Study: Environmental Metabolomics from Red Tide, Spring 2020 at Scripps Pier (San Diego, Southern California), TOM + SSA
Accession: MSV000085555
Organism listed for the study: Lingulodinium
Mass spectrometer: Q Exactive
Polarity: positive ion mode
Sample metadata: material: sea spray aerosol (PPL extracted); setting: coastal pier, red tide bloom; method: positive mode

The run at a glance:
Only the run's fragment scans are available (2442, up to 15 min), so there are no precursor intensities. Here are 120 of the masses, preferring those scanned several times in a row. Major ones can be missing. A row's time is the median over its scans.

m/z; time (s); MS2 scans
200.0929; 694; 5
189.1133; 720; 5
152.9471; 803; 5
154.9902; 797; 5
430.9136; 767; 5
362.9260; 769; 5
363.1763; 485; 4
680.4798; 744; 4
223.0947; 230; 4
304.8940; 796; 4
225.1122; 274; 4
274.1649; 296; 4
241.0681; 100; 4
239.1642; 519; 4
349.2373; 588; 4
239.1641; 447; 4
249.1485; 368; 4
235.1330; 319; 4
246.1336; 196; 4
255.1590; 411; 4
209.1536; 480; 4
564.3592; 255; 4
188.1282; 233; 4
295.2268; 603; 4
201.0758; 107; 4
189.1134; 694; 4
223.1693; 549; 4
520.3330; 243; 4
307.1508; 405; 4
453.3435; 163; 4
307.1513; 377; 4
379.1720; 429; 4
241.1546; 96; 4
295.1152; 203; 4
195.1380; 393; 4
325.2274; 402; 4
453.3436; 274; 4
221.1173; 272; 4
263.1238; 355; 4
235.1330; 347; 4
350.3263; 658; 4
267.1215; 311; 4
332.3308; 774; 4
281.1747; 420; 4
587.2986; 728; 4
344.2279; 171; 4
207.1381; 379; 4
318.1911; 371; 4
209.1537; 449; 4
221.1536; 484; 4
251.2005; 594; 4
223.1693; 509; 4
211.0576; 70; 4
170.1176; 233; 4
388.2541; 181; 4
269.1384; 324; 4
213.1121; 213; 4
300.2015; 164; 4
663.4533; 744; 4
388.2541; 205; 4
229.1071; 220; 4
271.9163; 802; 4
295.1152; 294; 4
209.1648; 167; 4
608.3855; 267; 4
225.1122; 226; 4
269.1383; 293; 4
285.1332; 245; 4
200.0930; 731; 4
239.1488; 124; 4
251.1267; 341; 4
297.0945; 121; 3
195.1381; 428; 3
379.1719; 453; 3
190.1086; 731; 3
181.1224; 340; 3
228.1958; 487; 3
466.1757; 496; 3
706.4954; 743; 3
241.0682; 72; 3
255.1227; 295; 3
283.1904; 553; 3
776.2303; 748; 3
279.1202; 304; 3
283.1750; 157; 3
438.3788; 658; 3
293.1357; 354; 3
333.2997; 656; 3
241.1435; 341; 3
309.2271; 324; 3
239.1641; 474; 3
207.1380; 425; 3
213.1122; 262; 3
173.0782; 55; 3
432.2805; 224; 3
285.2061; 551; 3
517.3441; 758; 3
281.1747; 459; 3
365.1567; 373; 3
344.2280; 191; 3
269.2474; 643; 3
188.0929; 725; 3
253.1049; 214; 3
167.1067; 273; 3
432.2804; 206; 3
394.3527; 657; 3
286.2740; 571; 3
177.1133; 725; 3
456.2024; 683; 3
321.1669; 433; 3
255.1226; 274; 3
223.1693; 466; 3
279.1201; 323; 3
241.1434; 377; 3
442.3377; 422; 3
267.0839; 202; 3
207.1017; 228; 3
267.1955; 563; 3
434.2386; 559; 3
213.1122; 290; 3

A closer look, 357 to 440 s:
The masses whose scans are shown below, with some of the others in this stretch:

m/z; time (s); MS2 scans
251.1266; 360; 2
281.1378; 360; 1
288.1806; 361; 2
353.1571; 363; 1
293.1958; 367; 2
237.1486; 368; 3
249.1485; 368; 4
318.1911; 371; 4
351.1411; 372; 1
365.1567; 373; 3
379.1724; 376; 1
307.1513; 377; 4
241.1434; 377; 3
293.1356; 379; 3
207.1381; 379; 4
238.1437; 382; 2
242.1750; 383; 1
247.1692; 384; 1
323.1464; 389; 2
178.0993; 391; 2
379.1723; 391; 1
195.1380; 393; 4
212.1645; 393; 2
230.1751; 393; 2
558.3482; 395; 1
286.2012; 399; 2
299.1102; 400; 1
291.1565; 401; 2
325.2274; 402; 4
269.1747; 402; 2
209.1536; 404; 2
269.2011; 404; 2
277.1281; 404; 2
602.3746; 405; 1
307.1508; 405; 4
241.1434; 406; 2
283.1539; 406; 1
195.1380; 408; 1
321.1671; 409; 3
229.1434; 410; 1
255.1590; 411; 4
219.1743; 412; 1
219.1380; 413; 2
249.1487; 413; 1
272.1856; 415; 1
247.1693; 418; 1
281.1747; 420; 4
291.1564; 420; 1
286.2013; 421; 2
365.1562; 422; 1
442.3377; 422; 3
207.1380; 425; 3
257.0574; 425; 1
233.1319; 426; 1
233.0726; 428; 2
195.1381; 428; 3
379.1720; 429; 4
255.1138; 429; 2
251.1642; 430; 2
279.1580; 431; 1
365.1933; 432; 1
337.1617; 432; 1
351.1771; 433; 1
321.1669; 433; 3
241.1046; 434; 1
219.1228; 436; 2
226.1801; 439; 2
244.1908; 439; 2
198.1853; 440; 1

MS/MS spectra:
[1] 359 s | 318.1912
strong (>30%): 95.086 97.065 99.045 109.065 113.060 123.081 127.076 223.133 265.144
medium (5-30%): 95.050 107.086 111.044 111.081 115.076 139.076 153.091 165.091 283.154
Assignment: Assigned product ions: 265.144 C15H21O4+, 113.060 C6H9O2+, 99.045 C5H7O2+, 97.065 C6H9O+. Ion formula C15H28NO6+; adduct and structure open. Confidence 0.99.

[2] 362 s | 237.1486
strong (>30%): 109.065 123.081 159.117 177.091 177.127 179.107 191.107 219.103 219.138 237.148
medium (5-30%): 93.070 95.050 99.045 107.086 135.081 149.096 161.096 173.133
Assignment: Fragments: 219.138 C14H19O2+, 109.065 C7H9O+. Ion formula C14H21O3+; adduct and structure open. Confidence 1.00.

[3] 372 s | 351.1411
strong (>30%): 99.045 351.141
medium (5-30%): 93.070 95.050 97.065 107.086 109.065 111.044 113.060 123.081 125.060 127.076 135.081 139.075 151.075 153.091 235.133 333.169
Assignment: Assigned product ions: 99.045 C5H7O2+, 95.050 C6H7O+. Ion formula probably C16H24NaO7+. Confidence 0.54.

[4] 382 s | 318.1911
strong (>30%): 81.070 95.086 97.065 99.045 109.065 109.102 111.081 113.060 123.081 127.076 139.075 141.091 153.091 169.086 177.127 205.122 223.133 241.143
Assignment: Likely formula C15H24O6 ([M+NH4]+, ion C15H28NO6+). Confidence 0.98.

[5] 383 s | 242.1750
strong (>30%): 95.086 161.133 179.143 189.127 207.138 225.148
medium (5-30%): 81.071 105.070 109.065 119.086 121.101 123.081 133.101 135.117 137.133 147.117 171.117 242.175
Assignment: Fragments: 207.138 C13H19O2+, 189.127 C13H17O+, 179.143 C12H19O+, 161.133 C12H17+. Ion formula C13H24NO3+; adduct and structure open. Confidence 0.99.

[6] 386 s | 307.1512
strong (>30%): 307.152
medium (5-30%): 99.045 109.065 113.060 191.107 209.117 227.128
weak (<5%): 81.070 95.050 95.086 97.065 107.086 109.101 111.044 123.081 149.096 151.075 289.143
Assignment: Neutral losses: H2O to 289.143. Assigned ions: 209.117 C12H17O3+, 191.107 C12H15O2+, 113.060 C6H9O2+, 99.045 C5H7O2+. Likely formula C15H24O5 ([M+Na]+, ion C15H24NaO5+). Confidence 0.81.

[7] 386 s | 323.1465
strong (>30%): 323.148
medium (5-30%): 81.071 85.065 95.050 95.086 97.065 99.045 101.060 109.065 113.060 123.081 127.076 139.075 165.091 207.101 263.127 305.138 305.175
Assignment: Neutral losses: C2H4O2 to 263.127. Likely formula C15H24O6 ([M+Na]+, ion C15H24NaO6+). Confidence 0.72.

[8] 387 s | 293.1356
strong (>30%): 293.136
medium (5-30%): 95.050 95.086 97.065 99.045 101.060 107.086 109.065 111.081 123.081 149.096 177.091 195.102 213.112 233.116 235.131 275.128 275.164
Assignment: Peaks explained: 213.112 C11H17O4+, 99.045 C5H7O2+. Likely formula C14H22O5 ([M+Na]+, ion C14H22NaO5+). Confidence 0.77.

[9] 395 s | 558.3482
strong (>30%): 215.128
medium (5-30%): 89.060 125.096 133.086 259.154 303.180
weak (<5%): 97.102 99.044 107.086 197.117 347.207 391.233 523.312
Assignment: Likely formula C25H48O12 ([M+NH4]+, ion C25H52NO12+). Confidence 1.00.
Chance of each structure for C25H48O12 [M+NH4]+: O=C(O)CCCCCCCC(=O)OCCOCCOCCOCCOCCOCCOCCOCCO (in silico) (0.13); O=C(CCCCCCCC(=O)OCCOCCOCCOCCO)OCCOCCOCCOCCO (in silico) (0.09); none of these (0.78)

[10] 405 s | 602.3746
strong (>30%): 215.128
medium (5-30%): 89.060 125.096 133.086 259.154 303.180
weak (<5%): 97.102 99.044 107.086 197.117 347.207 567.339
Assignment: Peaks explained: 303.180 C15H27O6+, 259.154 C13H23O5+, 215.128 C11H19O4+, 133.086 C6H13O3+, 125.096 C8H13O+, 89.060 C4H9O2+. Likely formula C27H52O13 ([M+NH4]+, ion C27H56NO13+). Confidence 0.98.
Chance of each structure for C27H52O13 [M+NH4]+: O=C(O)CCCCCCCC(=O)OCCOCCOCCOCCOCCOCCOCCOCCOCCO (in silico) (0.15); O=C(CCCCCCCC(=O)OCCOCCOCCOCCOCCO)OCCOCCOCCOCCO (in silico) (0.07); none of these (0.78)

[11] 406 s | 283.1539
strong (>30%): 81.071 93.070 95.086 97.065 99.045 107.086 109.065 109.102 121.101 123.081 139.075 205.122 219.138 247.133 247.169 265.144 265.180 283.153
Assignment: Neutral losses: H2O to 265.144, 2 H2O to 247.133, CH2O2 + H2O to 219.138. Likely formula C15H22O5 ([M+H]+, ion C15H23O5+). Confidence 0.76.
Chance of each structure for C15H22O5 [M+H]+: artemisinin, CC1CCC2C(C)C(=O)OC3OC4(C)CCC1C32OO4 (0.19); CC1CCC2C(C)(C=O)OC3OC4(C)CCC1C32OO4 (0.05); CC1CCC2CC(=O)OC3(C)OC4(C)CCC1C23OO4 (0.05); CC1CCC2C(C)C(=O)OC3OC4CC1C32OC4(C)O (0.04); CC1CCC2C(C)C(=O)OC23C2OOC(C)(CCC13)O2 (0.03); none of these (0.64)

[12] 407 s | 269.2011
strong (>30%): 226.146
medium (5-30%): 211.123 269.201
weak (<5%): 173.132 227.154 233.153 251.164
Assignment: Likely formula C18H24N2 ([M+H]+, ion C18H25N2+). Confidence 0.97.
Chance of each structure for C18H24N2 [M+H]+: 4-N-phenyl-1-N,4-N-di(propan-2-yl)benzene-1,4-diamine, CC(C)Nc1ccc(N(c2ccccc2)C(C)C)cc1 (0.22); N-propan-2-yl-4-[4-(propan-2-ylamino)phenyl]aniline, CC(C)Nc1ccc(-c2ccc(NC(C)C)cc2)cc1 (0.03); none of these (0.75)

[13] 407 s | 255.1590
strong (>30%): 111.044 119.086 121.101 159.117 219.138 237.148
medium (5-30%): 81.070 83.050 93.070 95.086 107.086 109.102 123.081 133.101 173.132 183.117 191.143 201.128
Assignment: Fragments: 219.138 C14H19O2+, 111.044 C6H7O2+. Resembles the [M+H]+ spectrum of 7-methylidene-10-oxo-4-propan-2-ylundec-5-enoic acid (C=C(C=CC(CCC(=O)O)C(C)C)CCC(C)=O, m/z 253.1798); the precursor differs by +O -CH2. Ion C14H23O4+, neutral C14H22O4. Treat the relationship as a lead only.

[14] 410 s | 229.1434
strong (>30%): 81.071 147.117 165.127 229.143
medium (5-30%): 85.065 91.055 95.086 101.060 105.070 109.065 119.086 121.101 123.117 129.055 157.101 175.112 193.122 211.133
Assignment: Fragment formulas: 165.127 C11H17O+, 147.117 C11H15+. [M+H]+ of C12H20O4. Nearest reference: FA 12:2;O2; the fit is partial.

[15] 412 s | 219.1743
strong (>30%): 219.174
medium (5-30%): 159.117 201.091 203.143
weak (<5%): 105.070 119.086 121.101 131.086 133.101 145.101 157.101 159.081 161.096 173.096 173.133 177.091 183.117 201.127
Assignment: Ion formula C15H23O+; adduct and structure open. Confidence 1.00.

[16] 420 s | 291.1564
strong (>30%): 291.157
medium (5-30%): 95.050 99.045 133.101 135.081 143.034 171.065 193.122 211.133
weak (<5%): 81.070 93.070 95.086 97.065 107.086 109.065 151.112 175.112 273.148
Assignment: Likely formula C15H24O4 ([M+Na]+, ion C15H24NaO4+). Confidence 0.81.

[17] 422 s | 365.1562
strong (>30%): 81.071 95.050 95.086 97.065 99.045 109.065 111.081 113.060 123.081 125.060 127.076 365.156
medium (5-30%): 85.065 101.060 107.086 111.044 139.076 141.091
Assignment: Likely formula C17H26O7 ([M+Na]+, ion C17H26NaO7+). Confidence 0.79.

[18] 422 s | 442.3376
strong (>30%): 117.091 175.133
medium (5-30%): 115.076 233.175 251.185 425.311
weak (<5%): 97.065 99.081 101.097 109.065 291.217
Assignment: Neutral losses: NH3 to 425.311. Fragments: 175.133 C9H19O3+, 117.091 C6H13O2+. Likely PPG (7), CC(O)COC(C)COC(C)COC(C)COC(C)COC(C)COC(C)CO (C21H44O8, [M+NH4]+). Confidence 0.75.
Chance of each structure for C21H44O8 [M+NH4]+: PPG (7), CC(O)COC(C)COC(C)COC(C)COC(C)COC(C)COC(C)CO (0.75); CC(O)COCC(C)OCC(C)OCC(C)OCC(C)OCC(C)OCC(C)O (0.04); none of these (0.21)

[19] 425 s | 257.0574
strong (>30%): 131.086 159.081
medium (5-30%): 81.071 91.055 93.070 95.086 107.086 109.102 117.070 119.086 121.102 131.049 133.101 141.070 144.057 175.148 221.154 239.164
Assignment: Neutral losses: H3PO4 to 159.081. By mass alone: 133.101 C10H13+, 131.086 C10H11+, 95.086 C7H11+, 91.055 C7H7+, 81.071 C6H9+. Commonly read as 91.055 (benzyl or tropylium), though other structures fit. Candidate ion formulas, none certain: C11H14O5P+ 0.56; C12H14ClO4+ 0.25. The first would be C11H13O5P as [M+H]+.

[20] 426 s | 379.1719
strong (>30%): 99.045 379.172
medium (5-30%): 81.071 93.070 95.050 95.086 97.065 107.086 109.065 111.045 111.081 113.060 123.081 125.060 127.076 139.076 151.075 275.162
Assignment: By mass alone: 113.060 C6H9O2+, 109.065 C7H9O+, 99.045 C5H7O2+, 97.065 C6H9O+, 95.050 C6H7O+. Candidate ion formulas, none certain: C16H31N2O4S2+ 0.29; C15H27N2O9+ 0.11.

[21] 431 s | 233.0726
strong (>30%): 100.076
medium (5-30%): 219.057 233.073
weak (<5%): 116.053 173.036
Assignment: Ion formula probably C13H14O2P+. A better scan would help confirm this. Some main peaks are unassigned, so the spectrum may be mixed.

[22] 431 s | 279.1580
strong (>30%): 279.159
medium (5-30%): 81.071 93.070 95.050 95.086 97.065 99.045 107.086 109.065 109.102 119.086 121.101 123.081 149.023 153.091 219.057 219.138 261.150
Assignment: Level 4: C16H22O4 | [M+H]+.

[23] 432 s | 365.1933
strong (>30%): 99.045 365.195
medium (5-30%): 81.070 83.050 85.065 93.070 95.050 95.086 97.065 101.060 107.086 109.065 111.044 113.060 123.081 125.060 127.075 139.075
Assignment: Fragment formulas: 109.065 C7H9O+, 99.045 C5H7O2+. Likely formula C18H30O6 ([M+Na]+, ion C18H30NaO6+). Confidence 0.77.

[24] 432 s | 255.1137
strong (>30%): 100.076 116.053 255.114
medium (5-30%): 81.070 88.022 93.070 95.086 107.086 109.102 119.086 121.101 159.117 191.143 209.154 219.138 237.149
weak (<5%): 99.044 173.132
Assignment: Neutral losses: HCl to 219.138. By mass alone: 109.102 C8H13+, 107.086 C8H11+, 100.076 C5H10NO+, 95.086 C7H11+, 81.070 C6H9+.

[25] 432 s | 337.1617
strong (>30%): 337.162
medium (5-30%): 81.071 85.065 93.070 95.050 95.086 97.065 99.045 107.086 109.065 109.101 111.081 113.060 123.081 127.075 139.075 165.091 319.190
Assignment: Ion formula probably C16H26NaO6+. Another ion of the same compound would help confirm this. Confidence 0.67.

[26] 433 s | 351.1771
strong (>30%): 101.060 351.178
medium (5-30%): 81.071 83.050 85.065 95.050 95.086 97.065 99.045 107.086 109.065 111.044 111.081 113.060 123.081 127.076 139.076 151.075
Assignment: Ion formula probably C17H28NaO6+. Another ion of the same compound would help confirm this. Confidence 0.87.

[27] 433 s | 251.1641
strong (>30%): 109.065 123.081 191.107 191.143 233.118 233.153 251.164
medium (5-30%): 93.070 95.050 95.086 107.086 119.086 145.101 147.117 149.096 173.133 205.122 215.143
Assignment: Neutral losses: H2O to 233.153, 2 H2O to 215.143, C2H6O to 205.122, C2H4O2 to 191.143. Likely formula C15H22O3 ([M+H]+, ion C15H23O3+). Confidence 0.89.

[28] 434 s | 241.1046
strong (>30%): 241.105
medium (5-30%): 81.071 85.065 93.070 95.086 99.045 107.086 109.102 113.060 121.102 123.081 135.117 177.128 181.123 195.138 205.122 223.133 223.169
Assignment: Ion formula probably C10H18NaO5+. Confidence 0.59.

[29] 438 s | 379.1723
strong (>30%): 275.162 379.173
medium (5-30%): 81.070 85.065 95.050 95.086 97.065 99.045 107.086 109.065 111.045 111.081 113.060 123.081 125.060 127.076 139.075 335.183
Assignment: Neutral losses: CO2 to 335.183. Ion formula probably C18H28NaO7+. Another ion of the same compound would help confirm this. Confidence 0.85.

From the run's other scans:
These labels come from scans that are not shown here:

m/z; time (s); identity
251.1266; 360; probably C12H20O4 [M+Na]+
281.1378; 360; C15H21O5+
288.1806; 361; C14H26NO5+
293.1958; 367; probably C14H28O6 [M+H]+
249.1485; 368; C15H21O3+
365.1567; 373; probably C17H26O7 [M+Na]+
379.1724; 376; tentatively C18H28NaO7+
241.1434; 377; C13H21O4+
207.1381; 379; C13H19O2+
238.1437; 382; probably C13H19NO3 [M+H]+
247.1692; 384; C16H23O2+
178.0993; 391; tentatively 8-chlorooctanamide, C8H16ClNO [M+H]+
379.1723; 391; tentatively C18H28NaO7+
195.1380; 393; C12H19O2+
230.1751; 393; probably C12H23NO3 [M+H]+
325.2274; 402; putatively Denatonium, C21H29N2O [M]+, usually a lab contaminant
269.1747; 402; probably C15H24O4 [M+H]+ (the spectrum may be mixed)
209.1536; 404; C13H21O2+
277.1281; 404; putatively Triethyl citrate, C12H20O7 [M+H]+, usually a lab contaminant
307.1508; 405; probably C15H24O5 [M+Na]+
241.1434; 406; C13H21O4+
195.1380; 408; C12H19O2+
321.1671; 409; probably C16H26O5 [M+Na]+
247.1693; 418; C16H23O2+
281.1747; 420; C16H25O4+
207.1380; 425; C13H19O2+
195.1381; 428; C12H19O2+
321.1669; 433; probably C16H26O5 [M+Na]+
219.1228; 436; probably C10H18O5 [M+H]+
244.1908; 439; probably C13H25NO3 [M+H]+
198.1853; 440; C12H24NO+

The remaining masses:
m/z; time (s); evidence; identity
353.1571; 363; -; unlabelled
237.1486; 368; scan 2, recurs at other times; C14H21O3+ (perhaps background, or a peak's tail)
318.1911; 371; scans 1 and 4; probably C15H24O6 [M+NH4]+
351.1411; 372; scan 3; tentatively C16H24NaO7+
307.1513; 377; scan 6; probably C15H24O5 [M+Na]+
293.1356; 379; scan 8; probably C14H22O5 [M+Na]+
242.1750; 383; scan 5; C13H24NO3+
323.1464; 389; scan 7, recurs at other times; probably C15H24O6 [M+Na]+ (perhaps background, or a peak's tail)
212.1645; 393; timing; probably [M+H-H2O]+ of the molecule that gives 230.1751 (C12H23NO3)
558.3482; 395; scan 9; probably C25H48O12 [M+NH4]+
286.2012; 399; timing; probably [M+NH4]+ of the molecule that gives 269.1747 (C15H24O4)
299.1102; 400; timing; probably [M+Na]+ of the molecule that gives 277.1281 (putatively Triethyl citrate), usually a lab contaminant
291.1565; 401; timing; probably [M+Na]+ of the molecule that gives 269.1747 (C15H24O4)
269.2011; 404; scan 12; probably C18H24N2 [M+H]+
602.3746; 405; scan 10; probably C27H52O13 [M+NH4]+
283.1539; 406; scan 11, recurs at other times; probably C15H22O5 [M+H]+ (perhaps background, or a peak's tail)
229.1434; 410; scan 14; tentatively FA 12:2;O2 or an isomer, C12H20O4 [M+H]+
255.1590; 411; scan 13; probably C14H22O4 [M+H]+
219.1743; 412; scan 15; C15H23O+
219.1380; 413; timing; probably [M+H-2H2O]+ of the molecule that gives 255.1590 (C14H22O4)
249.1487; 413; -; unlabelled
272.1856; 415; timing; probably [M+NH4]+ of the molecule that gives 255.1590 (C14H22O4)
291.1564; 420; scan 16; probably C15H24O4 [M+Na]+
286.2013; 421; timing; probably [M+NH4]+ of the molecule that gives 291.1564 (C15H24O4)
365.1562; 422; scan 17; probably C17H26O7 [M+Na]+
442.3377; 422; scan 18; likely PPG (7), C21H44O8 [M+NH4]+, usually a lab contaminant
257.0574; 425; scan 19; unlabelled
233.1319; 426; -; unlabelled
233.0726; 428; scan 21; tentatively C13H14O2P+ (the spectrum may be mixed)
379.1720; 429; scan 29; tentatively C18H28NaO7+
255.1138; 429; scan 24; unlabelled
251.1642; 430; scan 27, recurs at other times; probably C15H22O3 [M+H]+ (perhaps background, or a peak's tail)
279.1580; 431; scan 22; probably C16H22O4 [M+H]+
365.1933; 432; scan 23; probably C18H30O6 [M+Na]+
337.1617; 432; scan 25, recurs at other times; tentatively C16H26NaO6+ (perhaps background, or a peak's tail)
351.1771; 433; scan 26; tentatively C17H28NaO6+
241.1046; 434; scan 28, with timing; probably [M+Na]+ of the molecule that gives 219.1228 (C10H18O5)
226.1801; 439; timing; probably [M+H-H2O]+ of the molecule that gives 244.1908 (C13H25NO3)

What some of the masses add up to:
- At 393 s, 2 masses probably come from one molecule, C12H23NO3: 230.1751 [M+H]+ and 212.1645 [M+H-H2O]+.
- At 402 s, 3 masses probably come from one molecule, C15H24O4: 269.1747 [M+H]+, 291.1565 [M+Na]+ and 286.2012 [M+NH4]+.
- At 404 s, 2 masses probably come from one molecule, putatively Triethyl citrate (C12H20O7), usually a lab contaminant: 277.1281 [M+H]+ and 299.1102 [M+Na]+.
- At 411 s, 3 masses probably come from one molecule, C14H22O4: 255.1590 [M+H]+, 272.1856 [M+NH4]+ and 219.1380 [M+H-2H2O]+.
- At 420 s, 2 masses probably come from one molecule, C15H24O4: 291.1564 [M+Na]+ and 286.2013 [M+NH4]+.
- At 436 s, 2 masses probably come from one molecule, C10H18O5: 219.1228 [M+H]+ and 241.1046 [M+Na]+.
- At 439 s, 2 masses probably come from one molecule, C13H25NO3: 244.1908 [M+H]+ and 226.1801 [M+H-H2O]+.